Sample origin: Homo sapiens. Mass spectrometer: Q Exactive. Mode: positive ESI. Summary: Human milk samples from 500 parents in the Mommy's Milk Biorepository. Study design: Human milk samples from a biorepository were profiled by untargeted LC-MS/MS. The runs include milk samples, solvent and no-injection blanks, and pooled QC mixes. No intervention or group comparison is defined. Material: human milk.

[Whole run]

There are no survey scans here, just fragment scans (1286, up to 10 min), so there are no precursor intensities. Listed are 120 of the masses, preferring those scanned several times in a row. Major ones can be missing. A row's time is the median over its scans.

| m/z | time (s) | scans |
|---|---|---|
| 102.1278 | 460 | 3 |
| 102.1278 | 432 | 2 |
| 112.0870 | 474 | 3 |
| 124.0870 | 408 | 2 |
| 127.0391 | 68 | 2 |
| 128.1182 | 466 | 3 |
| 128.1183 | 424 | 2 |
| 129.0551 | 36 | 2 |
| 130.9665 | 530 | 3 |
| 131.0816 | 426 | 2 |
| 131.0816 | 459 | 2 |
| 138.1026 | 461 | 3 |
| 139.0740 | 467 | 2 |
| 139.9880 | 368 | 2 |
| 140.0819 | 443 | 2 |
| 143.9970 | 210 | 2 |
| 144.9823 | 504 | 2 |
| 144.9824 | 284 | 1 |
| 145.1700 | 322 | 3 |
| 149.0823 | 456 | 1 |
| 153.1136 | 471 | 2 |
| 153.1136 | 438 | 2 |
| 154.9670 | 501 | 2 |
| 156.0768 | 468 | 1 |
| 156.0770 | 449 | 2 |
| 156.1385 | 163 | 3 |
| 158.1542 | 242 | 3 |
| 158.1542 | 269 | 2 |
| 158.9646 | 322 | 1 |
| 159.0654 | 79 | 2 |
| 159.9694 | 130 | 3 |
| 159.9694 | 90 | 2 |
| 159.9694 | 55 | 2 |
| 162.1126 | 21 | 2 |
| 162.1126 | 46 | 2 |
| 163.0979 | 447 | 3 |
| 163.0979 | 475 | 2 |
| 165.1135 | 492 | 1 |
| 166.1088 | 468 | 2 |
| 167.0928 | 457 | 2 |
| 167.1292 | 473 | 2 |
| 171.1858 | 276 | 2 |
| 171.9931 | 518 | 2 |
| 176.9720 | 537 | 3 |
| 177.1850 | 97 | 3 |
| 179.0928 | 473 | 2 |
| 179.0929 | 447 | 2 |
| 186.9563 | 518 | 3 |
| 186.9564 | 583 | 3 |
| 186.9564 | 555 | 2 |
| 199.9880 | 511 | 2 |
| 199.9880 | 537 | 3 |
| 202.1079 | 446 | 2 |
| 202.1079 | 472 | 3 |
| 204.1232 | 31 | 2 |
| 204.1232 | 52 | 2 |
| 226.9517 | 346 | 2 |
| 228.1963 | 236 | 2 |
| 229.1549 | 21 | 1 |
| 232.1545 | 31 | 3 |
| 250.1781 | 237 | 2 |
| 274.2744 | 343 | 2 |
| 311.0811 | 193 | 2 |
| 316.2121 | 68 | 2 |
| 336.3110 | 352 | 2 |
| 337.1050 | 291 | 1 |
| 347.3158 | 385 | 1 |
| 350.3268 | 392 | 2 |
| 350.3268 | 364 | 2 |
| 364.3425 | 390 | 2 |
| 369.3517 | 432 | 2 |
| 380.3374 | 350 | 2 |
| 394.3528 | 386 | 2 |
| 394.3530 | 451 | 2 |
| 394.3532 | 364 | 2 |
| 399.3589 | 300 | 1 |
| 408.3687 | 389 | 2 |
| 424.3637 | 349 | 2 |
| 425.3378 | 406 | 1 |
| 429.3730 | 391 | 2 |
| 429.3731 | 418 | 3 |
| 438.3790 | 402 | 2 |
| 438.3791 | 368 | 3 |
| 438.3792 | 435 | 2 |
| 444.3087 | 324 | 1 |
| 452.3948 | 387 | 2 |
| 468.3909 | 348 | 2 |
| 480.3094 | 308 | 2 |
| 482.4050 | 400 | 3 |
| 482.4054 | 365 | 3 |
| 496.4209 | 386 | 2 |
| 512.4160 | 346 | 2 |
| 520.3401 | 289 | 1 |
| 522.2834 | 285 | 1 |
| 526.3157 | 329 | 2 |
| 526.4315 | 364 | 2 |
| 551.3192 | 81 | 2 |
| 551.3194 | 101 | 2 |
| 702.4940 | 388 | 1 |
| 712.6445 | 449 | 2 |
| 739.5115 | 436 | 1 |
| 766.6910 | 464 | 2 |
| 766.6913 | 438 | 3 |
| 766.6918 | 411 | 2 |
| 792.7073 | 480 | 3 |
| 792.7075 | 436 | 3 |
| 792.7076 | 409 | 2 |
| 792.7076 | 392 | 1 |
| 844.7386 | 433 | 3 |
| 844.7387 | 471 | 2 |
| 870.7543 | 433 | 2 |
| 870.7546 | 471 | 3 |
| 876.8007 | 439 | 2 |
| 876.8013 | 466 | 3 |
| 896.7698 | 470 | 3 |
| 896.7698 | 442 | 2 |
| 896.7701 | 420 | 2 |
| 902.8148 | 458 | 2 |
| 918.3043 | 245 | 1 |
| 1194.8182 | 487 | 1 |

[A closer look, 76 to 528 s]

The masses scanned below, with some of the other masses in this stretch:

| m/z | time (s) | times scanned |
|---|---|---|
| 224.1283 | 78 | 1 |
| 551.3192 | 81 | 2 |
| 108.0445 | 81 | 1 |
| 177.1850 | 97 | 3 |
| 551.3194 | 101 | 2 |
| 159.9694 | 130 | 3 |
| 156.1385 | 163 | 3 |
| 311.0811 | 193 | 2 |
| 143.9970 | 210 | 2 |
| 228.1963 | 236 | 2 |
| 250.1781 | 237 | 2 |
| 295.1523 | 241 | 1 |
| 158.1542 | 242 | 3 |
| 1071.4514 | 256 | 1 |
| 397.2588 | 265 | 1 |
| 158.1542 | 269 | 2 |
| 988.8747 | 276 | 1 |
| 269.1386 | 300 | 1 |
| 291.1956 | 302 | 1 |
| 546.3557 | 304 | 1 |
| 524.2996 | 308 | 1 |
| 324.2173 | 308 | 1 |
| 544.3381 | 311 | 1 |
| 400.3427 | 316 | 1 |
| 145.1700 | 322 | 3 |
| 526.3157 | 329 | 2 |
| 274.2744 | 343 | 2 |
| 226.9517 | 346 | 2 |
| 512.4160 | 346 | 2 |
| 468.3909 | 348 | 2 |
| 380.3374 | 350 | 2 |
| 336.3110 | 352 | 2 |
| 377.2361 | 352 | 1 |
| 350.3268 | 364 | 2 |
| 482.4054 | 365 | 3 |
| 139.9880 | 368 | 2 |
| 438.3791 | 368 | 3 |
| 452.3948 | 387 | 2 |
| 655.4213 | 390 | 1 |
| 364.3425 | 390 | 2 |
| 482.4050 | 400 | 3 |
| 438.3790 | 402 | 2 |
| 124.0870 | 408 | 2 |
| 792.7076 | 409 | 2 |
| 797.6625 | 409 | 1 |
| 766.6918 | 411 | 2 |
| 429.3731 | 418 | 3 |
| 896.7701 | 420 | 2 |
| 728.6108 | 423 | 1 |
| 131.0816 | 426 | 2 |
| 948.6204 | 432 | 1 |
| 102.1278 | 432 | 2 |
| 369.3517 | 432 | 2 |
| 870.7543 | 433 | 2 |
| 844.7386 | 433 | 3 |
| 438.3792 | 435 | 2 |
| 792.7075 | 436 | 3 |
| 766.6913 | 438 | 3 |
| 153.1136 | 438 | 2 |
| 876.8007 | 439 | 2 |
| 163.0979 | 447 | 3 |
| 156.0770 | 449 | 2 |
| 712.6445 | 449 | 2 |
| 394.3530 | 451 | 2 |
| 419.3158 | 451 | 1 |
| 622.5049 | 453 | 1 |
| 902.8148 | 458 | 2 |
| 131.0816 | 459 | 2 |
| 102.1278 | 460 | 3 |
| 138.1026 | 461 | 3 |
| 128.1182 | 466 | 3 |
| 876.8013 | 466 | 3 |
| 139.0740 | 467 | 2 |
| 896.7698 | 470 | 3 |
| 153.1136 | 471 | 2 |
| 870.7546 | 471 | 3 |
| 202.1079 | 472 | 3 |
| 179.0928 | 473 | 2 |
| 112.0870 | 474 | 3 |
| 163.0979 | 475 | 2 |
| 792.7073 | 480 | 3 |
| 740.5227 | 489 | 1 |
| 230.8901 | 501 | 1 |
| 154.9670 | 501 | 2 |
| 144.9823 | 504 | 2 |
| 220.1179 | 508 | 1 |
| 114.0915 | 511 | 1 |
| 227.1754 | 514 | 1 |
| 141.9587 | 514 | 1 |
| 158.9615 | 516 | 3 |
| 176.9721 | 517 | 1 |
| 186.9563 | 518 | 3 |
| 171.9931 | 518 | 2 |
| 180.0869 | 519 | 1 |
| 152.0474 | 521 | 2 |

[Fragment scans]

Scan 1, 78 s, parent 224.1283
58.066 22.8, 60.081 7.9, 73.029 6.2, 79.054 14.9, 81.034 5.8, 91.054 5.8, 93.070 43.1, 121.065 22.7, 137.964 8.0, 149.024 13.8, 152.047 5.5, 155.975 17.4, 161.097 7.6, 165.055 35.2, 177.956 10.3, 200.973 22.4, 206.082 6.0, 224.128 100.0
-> Composition C12H18NO3+; not identified further. Confidence 1.00.
Peak assignments: 58.066: C3H8N+ (loss of C9H10O3); 60.081: C3H10N+ (loss of C9H8O3); 73.029: C3H5O2+ (loss of C9H13NO); 79.054: C6H7+ (loss of C6H11NO3); 81.034: C5H5O+ (loss of C7H13NO2); 91.054: C7H7+ (loss of C5H11NO3); 93.070: C7H9+ (loss of C5H9NO3); 121.065: C8H9O+ (loss of C4H9NO2); 152.047: C8H8O3+•; 161.097: C11H13O+ (loss of CH5NO2); 165.055: C9H9O3+ (loss of C3H9N); 224.128: precursor

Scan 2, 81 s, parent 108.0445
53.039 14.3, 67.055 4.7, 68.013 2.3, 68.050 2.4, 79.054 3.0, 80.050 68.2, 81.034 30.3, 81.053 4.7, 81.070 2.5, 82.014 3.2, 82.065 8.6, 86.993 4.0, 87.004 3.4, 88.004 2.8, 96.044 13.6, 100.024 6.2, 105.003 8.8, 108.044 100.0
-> Composition C6H6NO+; not identified further. Confidence 0.99.
Peak assignments: 53.039: C4H5+ (loss of C2HNO); 80.050: C5H6N+ (loss of CO); 81.034: C5H5O+ (loss of HCN); 108.044: precursor
Ranked candidates: 3-amino-4-hydroxycyclohexa-2,5-dien-1-one, NC1=CC(=O)C=CC1O as [M+H-H2O]+ 18%; Pyridine-3-carbaldehyde, O=Cc1cccnc1 as [M+H]+ 5%; other 77%

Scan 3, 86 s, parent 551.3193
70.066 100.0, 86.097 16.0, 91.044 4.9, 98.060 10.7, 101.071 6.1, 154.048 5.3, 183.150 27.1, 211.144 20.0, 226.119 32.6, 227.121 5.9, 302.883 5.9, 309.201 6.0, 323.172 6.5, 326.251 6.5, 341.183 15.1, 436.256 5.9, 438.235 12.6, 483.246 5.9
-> C26H43N6O7+; most likely C26H42N6O7 as [M+H]+. No structure assigned. Confidence 0.98. Likely class: Polypeptides.
Peak assignments: 70.066: C4H8N+; 86.097: C5H12N+; 98.060: C5H8NO+; 101.071: C4H9N2O+; 183.150: C10H19N2O+; 211.144: C11H19N2O2+; 226.119: C10H16N3O3+; 323.172: C15H23N4O4+; 341.183: C15H25N4O5+; 436.256: C21H34N5O5+ (loss of C5H9NO2); 438.235: C20H32N5O6+ (loss of C6H11NO)

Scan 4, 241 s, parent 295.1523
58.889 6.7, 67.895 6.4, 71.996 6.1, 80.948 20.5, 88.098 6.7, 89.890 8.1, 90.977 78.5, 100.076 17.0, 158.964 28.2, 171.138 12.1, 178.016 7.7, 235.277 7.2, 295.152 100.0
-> By mass alone: 171.138 C10H19O2+, 100.076 C5H10NO+. Formula: undetermined. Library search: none.

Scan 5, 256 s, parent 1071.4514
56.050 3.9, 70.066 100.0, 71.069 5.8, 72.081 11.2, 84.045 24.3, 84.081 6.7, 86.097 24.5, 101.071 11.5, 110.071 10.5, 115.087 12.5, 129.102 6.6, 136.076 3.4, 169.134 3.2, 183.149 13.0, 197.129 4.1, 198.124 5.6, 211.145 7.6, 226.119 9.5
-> By mass alone: 129.102 C6H13N2O+, 115.087 C5H11N2O+, 110.071 C5H8N3+, 101.071 C4H9N2O+, 86.097 C5H12N+, 84.081 C5H10N+, 84.045 C4H6NO+, 72.081 C4H10N+, 70.066 C4H8N+. Formula: undetermined. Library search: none.

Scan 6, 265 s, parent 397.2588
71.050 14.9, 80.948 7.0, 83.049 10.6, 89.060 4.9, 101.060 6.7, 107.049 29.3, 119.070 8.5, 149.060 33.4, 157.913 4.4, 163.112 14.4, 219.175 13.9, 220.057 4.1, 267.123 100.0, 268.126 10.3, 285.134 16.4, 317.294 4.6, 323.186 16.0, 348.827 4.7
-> Likely CC(C)(C)c1cc(CCC(=O)OCC(CO)(CO)CO)cc(C(C)(C)C)c1O (C22H36O6, [M+H]+). Confidence 0.70.
Peak assignments: 71.050: C4H7O+; 83.049: C5H7O+; 101.060: C5H9O2+; 107.049: C7H7O+ hydroxybenzyl; 119.070: C5H11O3+ (piece *CC(CO)(CO)CO); 149.060: C9H9O2+; 163.112: C11H15O+; 219.175: C15H23O+ (piece *Cc1cc(C(C)(C)C)c(O)c(C(C)(C)C)c1); 267.123: C14H19O5+ (loss of C8H18O); 285.134: C14H21O6+ (loss of C8H16); 323.186: C18H27O5+ (loss of C4H10O)
Ranked candidates for C22H36O6 [M+H]+: CC(C)(C)c1cc(CCC(=O)OCC(CO)(CO)CO)cc(C(C)(C)C)c1O 70%; CC(C)(C)c1cc(CCC(=O)C(O)C(CO)(CO)CO)cc(C(C)(C)C)c1O 3%; other 27%

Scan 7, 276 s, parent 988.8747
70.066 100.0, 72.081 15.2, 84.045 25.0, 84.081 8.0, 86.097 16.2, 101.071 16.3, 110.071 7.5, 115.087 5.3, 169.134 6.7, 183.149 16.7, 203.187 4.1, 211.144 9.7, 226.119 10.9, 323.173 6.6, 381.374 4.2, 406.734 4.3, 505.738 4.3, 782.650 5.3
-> By mass alone: 169.134 C9H17N2O+, 115.087 C5H11N2O+, 110.071 C5H8N3+, 101.071 C4H9N2O+, 86.097 C5H12N+, 84.081 C5H10N+, 84.045 C4H6NO+, 72.081 C4H10N+, 70.066 C4H8N+. Formula: undetermined. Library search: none.

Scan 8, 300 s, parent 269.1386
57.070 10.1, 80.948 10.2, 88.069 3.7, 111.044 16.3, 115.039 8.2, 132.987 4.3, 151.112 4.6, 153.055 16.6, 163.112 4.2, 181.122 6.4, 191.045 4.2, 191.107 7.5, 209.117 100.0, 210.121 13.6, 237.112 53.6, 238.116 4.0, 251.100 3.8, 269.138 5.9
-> C14H21O5+; most likely C14H20O5 as [M+H]+. No structure assigned. Confidence 0.95.
Peak assignments: 57.070: C4H9+; 111.044: C6H7O2+ (loss of C8H14O3); 115.039: C5H7O3+ (loss of C9H14O2); 151.112: C10H15O+ (loss of C4H6O4); 153.055: C8H9O3+ (loss of C6H12O2); 163.112: C11H15O+ (loss of C3H6O4); 181.122: C11H17O2+ (loss of C3H4O3); 191.107: C12H15O2+ (loss of C2H6O3); 209.117: C12H17O3+ (loss of C2H4O2); 237.112: C13H17O4+ (loss of CH4O); 269.138: precursor
Ranked candidates for C14H20O5 [M+H]+: methyl 5-(4,4-dimethyl-2,6-dioxocyclohexyl)-5-oxopentanoate, COC(=O)CCCC(=O)C1C(=O)CC(C)(C)CC1=O 17%; COC(=O)CC1CCOC(=O)C12CC(C)(C)CC2=O 12%; COC(=O)CCC(O)=C1C(=O)CC(C)(C)C(C)C1=O (in silico) 4%; other 67%

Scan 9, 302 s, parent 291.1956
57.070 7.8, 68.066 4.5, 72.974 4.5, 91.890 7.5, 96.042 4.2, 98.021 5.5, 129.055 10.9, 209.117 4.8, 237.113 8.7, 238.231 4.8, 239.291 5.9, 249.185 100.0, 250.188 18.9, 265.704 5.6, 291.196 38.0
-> Tentative composition C18H27O3+. The call may need more than this one scan. Confidence 0.83.
Peak assignments: 57.070: C4H9+; 129.055: C6H9O3+ (loss of C12H18); 209.117: C12H17O3+ (loss of C6H10); 249.185: C16H25O2+ (loss of C2H2O); 291.196: precursor

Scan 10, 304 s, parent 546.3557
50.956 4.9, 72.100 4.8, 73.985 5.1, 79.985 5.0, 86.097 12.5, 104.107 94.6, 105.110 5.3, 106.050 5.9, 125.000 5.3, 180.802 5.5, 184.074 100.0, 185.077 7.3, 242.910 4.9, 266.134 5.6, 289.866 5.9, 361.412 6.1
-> lysophosphatidylcholine; LPC 20:3; C28H52NO7P; [M+H]+. The chain is known only by its carbons and double bonds.
Peak assignments: 86.097: C5H12N+; 104.107: C5H14NO+; 106.050: C3H8NO3+; 125.000: C2H6O4P+; 184.074: C5H15NO4P+

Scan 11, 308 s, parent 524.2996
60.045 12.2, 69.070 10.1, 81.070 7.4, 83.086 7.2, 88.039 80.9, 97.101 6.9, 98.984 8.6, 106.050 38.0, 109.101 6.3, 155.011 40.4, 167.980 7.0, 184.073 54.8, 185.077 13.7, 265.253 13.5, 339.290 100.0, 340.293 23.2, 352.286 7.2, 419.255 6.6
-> [M+H]+ of LPS 18:1, C24H46NO9P. Confidence 0.91.
Peak assignments: 60.045: C2H6NO+; 69.070: C5H9+; 81.070: C6H9+; 83.086: C6H11+; 88.039: C3H6NO2+; 97.101: C7H13+; 98.984: H4O4P+; 106.050: C3H8NO3+; 109.101: C8H13+; 155.011: C3H8O5P+; 184.073: C5H15NO4P+; 265.253: C18H33O+; 339.290: C21H39O3+ (loss of C3H8NO6P); 352.286: C21H38NO3+ (loss of C3H9O6P); 419.255: C21H40O6P+ (loss of C3H7NO3)

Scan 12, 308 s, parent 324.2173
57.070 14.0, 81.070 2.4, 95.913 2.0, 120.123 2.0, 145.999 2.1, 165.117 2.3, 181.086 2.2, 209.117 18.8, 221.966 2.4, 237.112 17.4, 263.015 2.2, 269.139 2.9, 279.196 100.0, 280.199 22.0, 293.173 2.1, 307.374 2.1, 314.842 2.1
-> Composition C18H30NO4+; not identified further. Confidence 0.97.
Peak assignments: 57.070: C4H9+; 209.117: C12H17O3+ (loss of C6H13NO); 237.112: C13H17O4+ (loss of C5H13N); 279.196: C17H27O3+ (loss of CH3NO)
Ranked candidates for C18H26O4 [M+NH4]+: 2,5-bis(3-methylbutoxy)terephthalaldehyde, CC(C)CCOc1cc(C=O)c(OCCC(C)C)cc1C=O 17%; 2,5-dipentoxyterephthalaldehyde, CCCCCOc1cc(C=O)c(OCCCCC)cc1C=O 6%; other 77%

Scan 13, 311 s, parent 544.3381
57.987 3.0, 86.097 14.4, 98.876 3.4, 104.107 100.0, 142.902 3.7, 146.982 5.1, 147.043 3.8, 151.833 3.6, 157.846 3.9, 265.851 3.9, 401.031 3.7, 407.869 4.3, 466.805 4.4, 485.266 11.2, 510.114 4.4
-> [M+Na]+ of LPC 18:1, C26H52NO7P. Another ion of the same compound would help confirm this. Confidence 0.91.
Peak assignments: 86.097: C5H12N+; 104.107: C5H14NO+; 146.982: C2H5NaO4P+

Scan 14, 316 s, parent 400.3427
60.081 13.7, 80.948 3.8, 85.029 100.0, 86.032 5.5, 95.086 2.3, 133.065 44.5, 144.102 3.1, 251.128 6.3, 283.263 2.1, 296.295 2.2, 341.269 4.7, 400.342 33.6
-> CAR 16:0, C23H45NO4, [M+H]+; acylcarnitine by its class-specific fragments. The spectrum gives chain length, not branching or attachment site.
Peak assignments: 60.081: C3H10N+; 85.029: C4H5O2+; 133.065: C9H9O+; 341.269: C20H37O4+ (loss of C3H9N); 400.342: precursor

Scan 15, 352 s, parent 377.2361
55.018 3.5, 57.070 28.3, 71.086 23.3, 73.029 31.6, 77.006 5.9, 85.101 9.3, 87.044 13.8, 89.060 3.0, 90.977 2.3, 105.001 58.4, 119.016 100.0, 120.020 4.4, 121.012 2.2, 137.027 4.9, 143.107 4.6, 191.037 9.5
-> C19H37O5S+; most likely C19H36O5S as [M+H]+. No structure assigned. Confidence 0.88. Likely class: Carboxylic acids and derivatives.
Peak assignments: 57.070: C4H9+; 71.086: C5H11+; 73.029: C3H5O2+; 77.006: C2H5OS+; 85.101: C6H13+; 87.044: C4H7O2+; 105.001: C3H5O2S+; 119.016: C4H7O2S+; 137.027: C4H9O3S+; 143.107: C8H15O2+; 191.037: C7H11O4S+ (loss of C12H26O)

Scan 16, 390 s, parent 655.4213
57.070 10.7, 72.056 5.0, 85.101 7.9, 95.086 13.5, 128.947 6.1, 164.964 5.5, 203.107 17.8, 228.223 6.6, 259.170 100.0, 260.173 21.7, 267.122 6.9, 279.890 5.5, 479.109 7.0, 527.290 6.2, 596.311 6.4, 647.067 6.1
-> By mass alone: 95.086 C7H11+, 85.101 C6H13+. Formula: undetermined. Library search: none.

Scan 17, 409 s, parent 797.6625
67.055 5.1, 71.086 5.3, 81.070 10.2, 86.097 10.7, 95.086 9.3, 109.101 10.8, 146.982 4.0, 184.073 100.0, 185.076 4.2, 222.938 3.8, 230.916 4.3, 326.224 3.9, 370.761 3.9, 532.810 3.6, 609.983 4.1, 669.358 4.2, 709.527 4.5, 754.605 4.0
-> By mass alone: 109.101 C8H13+, 95.086 C7H11+, 86.097 C5H12N+, 81.070 C6H9+, 71.086 C5H11+, 67.055 C5H7+. Formula: undetermined. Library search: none.

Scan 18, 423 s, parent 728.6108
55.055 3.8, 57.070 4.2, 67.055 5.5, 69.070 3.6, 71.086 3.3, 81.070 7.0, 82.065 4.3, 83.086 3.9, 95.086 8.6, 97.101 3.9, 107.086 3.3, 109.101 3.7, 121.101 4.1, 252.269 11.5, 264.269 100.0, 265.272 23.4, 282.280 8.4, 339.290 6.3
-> By mass alone: 95.086 C7H11+, 81.070 C6H9+, 67.055 C5H7+. Formula candidates: C46H83NO3P+ 0.14. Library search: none.

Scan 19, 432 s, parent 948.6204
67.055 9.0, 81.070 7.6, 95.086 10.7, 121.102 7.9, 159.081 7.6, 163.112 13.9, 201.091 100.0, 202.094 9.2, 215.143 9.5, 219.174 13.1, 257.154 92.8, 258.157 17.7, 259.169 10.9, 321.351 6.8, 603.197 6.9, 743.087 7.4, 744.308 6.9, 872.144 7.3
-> By mass alone: 163.112 C11H15O+, 121.102 C9H13+, 95.086 C7H11+, 81.070 C6H9+, 67.055 C5H7+. Formula: undetermined. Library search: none.

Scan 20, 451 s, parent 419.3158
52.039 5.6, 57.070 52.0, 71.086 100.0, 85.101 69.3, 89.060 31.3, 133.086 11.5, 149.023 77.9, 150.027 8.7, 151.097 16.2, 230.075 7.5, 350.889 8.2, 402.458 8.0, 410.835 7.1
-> By mass alone: 151.097 C6H15O4+, 133.086 C6H13O3+, 89.060 C4H9O2+, 85.101 C6H13+, 71.086 C5H11+, 57.070 C4H9+. Formula: undetermined. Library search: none.

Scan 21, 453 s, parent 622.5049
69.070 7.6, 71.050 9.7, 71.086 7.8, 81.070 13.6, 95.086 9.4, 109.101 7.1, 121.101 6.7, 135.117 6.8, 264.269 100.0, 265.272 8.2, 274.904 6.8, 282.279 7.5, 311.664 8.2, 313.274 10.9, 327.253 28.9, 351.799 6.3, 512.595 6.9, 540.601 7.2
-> Tentative composition C37H68NO6+. Confidence 0.87.
Peak assignments: 69.070: C5H9+; 71.050: C4H7O+; 71.086: C5H11+; 81.070: C6H9+; 95.086: C7H11+; 109.101: C8H13+; 121.101: C9H13+; 135.117: C10H15+; 264.269: C18H34N+; 282.279: C18H36NO+; 313.274: C19H37O3+; 327.253: C19H35O4+

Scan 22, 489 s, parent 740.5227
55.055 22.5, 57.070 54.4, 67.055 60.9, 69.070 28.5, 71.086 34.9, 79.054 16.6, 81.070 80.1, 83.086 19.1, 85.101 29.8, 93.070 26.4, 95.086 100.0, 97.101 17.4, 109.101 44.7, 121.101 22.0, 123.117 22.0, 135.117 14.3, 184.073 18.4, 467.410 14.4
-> C41H75NO8P+; most likely C41H74NO8P as [M+H]+. No structure assigned. Confidence 0.76.
Peak assignments: 55.055: C4H7+; 57.070: C4H9+; 67.055: C5H7+; 69.070: C5H9+; 71.086: C5H11+; 79.054: C6H7+; 81.070: C6H9+; 83.086: C6H11+; 85.101: C6H13+; 93.070: C7H9+; 95.086: C7H11+; 97.101: C7H13+; 109.101: C8H13+; 121.101: C9H13+; 123.117: C9H15+; 135.117: C10H15+; 184.073: C5H15NO4P+; 467.410: C29H55O4+

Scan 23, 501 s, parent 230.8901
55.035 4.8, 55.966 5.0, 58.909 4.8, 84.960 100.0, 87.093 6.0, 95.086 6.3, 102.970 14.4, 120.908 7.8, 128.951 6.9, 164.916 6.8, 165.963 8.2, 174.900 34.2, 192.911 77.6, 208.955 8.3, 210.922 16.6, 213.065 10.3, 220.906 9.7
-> Likely inorganic or metal-containing ion. Confidence 0.80.

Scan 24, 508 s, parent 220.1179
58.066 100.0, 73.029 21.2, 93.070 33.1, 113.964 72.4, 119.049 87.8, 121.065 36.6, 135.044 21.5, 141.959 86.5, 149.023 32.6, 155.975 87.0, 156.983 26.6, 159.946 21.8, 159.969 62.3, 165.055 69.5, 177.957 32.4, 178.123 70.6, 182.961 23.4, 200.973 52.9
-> Tentative composition C9H18NO5+. Some main peaks are unassigned, so the spectrum may be mixed.

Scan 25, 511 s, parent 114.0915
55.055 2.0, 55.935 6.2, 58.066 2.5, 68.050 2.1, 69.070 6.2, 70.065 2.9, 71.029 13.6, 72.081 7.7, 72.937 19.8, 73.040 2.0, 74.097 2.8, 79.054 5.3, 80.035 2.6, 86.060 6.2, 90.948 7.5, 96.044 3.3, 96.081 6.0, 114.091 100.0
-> Composition C6H12NO+; not identified further. A better scan would help confirm this.

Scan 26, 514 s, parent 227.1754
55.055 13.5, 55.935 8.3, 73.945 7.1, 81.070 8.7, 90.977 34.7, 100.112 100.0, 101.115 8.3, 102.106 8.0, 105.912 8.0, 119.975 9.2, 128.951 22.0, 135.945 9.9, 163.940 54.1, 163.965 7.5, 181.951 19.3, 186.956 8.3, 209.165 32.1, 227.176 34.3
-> Tentative composition C12H23N2O2+. Confidence 0.81.
Peak assignments: 55.055: C4H7+ (loss of C8H16N2O2); 81.070: C6H9+ (loss of C6H14N2O2); 100.112: C6H14N+ (loss of C6H9NO2); 209.165: C12H21N2O+ (loss of H2O); 227.176: precursor
Ranked candidates for C12H22N2O2 [M+H]+: 1,8-diazacyclotetradecane-2,7-dione, O=C1CCCCC(=O)NCCCCCCN1 42%; other 58%

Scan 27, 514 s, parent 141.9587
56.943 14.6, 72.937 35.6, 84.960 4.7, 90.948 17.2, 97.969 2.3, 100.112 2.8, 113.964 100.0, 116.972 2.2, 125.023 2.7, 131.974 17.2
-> Likely inorganic or metal-containing ion. Confidence 0.80.

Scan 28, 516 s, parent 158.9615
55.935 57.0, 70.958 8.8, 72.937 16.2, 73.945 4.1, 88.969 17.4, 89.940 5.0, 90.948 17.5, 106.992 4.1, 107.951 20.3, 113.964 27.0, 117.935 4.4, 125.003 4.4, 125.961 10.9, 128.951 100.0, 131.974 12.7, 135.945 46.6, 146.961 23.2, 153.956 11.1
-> Likely salt cluster ion. Confidence 0.80.

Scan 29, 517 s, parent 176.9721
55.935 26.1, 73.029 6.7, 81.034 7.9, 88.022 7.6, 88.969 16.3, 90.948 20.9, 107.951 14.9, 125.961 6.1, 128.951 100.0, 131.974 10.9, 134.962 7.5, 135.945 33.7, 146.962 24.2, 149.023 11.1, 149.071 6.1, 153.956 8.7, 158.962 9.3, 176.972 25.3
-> Likely inorganic or metal-containing ion. Confidence 0.80.

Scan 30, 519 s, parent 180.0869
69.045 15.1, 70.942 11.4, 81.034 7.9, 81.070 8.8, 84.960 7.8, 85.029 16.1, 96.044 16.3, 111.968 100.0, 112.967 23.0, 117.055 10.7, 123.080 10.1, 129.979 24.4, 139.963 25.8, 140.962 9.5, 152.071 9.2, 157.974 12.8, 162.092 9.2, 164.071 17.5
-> C6H14NO5+; most likely C6H13NO5 as [M+H]+. No structure assigned. Some main peaks are unassigned, so the spectrum may be mixed.

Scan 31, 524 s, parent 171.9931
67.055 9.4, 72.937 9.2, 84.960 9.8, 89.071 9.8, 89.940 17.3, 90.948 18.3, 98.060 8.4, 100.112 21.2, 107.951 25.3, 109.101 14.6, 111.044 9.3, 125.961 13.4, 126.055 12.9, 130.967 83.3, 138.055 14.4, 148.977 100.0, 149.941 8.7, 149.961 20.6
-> Probably not a sample metabolite as such: iron adduct ion, FeC4H8N2O2+. Confidence 0.95.

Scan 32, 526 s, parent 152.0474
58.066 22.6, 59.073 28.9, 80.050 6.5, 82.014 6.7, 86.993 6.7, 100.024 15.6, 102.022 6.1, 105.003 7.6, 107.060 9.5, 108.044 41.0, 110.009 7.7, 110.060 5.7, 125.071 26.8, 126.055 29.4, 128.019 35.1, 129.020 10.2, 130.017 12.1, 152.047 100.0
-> Tentative composition C6H11KNO+. Another ion of the same compound would help confirm this.

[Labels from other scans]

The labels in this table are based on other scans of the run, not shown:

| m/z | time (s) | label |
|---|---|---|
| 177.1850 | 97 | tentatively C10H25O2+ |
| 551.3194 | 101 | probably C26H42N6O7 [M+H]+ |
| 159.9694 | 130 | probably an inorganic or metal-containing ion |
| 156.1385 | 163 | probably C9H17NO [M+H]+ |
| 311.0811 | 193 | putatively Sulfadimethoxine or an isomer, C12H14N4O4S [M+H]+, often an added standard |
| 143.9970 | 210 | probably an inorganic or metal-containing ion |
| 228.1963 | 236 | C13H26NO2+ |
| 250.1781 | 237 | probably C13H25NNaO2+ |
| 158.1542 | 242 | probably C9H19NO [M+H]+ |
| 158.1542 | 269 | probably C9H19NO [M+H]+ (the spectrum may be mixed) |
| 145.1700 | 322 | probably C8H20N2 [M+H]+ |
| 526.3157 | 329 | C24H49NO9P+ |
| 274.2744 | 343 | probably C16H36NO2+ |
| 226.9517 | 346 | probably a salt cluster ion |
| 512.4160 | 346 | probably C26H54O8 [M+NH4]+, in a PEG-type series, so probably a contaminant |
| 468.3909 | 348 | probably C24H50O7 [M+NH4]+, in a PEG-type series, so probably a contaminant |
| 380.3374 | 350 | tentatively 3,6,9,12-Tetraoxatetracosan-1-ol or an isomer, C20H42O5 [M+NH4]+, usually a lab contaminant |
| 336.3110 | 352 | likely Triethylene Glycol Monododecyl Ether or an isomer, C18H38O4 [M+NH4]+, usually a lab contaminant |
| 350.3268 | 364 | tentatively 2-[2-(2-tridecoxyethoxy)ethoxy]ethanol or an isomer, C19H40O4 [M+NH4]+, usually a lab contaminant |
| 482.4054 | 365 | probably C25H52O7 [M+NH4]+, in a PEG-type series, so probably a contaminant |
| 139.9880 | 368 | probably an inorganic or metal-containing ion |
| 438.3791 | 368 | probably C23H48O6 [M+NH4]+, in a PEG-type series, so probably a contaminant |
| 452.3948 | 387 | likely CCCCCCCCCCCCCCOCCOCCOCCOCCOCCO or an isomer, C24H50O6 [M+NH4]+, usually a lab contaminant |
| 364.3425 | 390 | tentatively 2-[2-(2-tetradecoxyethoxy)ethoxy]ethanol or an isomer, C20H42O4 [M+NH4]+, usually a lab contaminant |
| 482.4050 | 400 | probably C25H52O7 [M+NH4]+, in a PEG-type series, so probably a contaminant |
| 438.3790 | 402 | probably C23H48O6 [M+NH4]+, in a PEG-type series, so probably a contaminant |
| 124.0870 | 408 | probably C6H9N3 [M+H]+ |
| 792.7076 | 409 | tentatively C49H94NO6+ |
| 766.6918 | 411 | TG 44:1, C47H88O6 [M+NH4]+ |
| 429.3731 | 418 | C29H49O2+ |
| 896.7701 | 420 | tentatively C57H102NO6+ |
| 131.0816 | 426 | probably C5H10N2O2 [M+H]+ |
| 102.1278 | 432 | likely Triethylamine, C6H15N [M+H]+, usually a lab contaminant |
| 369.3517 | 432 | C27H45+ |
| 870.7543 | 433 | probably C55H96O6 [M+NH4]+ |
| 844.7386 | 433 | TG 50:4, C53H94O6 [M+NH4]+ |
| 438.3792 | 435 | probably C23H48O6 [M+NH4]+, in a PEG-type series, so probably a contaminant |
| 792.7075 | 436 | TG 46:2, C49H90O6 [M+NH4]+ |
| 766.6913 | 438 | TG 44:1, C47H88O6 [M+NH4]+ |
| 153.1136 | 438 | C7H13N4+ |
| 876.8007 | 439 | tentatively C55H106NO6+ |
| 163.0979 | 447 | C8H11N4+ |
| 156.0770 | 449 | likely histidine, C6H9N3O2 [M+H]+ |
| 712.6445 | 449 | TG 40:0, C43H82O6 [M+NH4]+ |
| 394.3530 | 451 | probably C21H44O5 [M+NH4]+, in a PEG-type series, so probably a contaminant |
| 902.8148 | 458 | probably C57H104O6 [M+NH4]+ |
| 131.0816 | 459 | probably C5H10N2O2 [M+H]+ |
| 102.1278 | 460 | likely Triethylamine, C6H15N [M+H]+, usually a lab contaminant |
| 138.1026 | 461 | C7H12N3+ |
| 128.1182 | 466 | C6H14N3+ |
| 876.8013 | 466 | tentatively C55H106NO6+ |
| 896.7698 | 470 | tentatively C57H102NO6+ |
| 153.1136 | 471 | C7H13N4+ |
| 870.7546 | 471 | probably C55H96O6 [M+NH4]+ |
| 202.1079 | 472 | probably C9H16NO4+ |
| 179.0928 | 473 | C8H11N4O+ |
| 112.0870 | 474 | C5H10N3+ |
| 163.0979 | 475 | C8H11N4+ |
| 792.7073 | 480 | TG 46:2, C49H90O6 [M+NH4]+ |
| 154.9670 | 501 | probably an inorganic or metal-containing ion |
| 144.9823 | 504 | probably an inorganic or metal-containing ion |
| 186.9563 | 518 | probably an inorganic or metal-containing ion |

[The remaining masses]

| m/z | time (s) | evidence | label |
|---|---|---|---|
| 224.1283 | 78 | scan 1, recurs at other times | C12H18NO3+ (perhaps background, or a peak's tail) |
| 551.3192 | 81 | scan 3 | probably C26H42N6O7 [M+H]+ |
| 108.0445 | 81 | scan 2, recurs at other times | C6H6NO+ (perhaps background, or a peak's tail) |
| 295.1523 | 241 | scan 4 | not assigned |
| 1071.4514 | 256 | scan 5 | not assigned |
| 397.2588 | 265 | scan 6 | likely CC(C)(C)c1cc(CCC(=O)OCC(CO)(CO)CO)cc(C(C)(C)C)c1O, C22H36O6 [M+H]+, usually a lab contaminant |
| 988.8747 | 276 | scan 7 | not assigned |
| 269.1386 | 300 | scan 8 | probably C14H20O5 [M+H]+ |
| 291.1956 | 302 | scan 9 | tentatively C18H27O3+ |
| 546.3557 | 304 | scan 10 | LPC 20:3, C28H52NO7P [M+H]+ |
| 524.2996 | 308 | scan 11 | LPS 18:1, C24H46NO9P [M+H]+ |
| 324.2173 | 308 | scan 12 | C18H30NO4+ |
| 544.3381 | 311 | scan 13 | likely LPC 18:1, C26H52NO7P [M+Na]+ |
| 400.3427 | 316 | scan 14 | CAR 16:0, C23H45NO4 [M+H]+ |
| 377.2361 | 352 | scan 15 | probably C19H36O5S [M+H]+ |
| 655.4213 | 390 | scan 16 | not assigned |
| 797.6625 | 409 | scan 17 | not assigned |
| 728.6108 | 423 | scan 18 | not assigned |
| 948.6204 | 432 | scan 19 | not assigned |
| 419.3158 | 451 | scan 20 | not assigned |
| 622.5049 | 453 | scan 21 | tentatively C37H68NO6+ |
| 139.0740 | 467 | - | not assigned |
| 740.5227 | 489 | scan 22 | probably C41H74NO8P [M+H]+ |
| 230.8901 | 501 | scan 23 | probably an inorganic or metal-containing ion |
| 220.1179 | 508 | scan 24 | tentatively C9H18NO5+ (the spectrum may be mixed) |
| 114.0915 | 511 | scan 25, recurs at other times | probably C6H12NO+ (perhaps background, or a peak's tail) |
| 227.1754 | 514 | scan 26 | tentatively C12H23N2O2+ |
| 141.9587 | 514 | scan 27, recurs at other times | probably an inorganic or metal-containing ion (perhaps background, or a peak's tail) |
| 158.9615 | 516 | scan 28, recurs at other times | probably a salt cluster ion (perhaps background, or a peak's tail) |
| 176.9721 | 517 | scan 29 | probably an inorganic or metal-containing ion |
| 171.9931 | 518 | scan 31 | probably an iron adduct ion |
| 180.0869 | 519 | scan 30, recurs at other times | probably C6H13NO5 [M+H]+ (the spectrum may be mixed) (perhaps background, or a peak's tail) |
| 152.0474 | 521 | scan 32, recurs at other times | tentatively C6H11KNO+ (perhaps background, or a peak's tail) |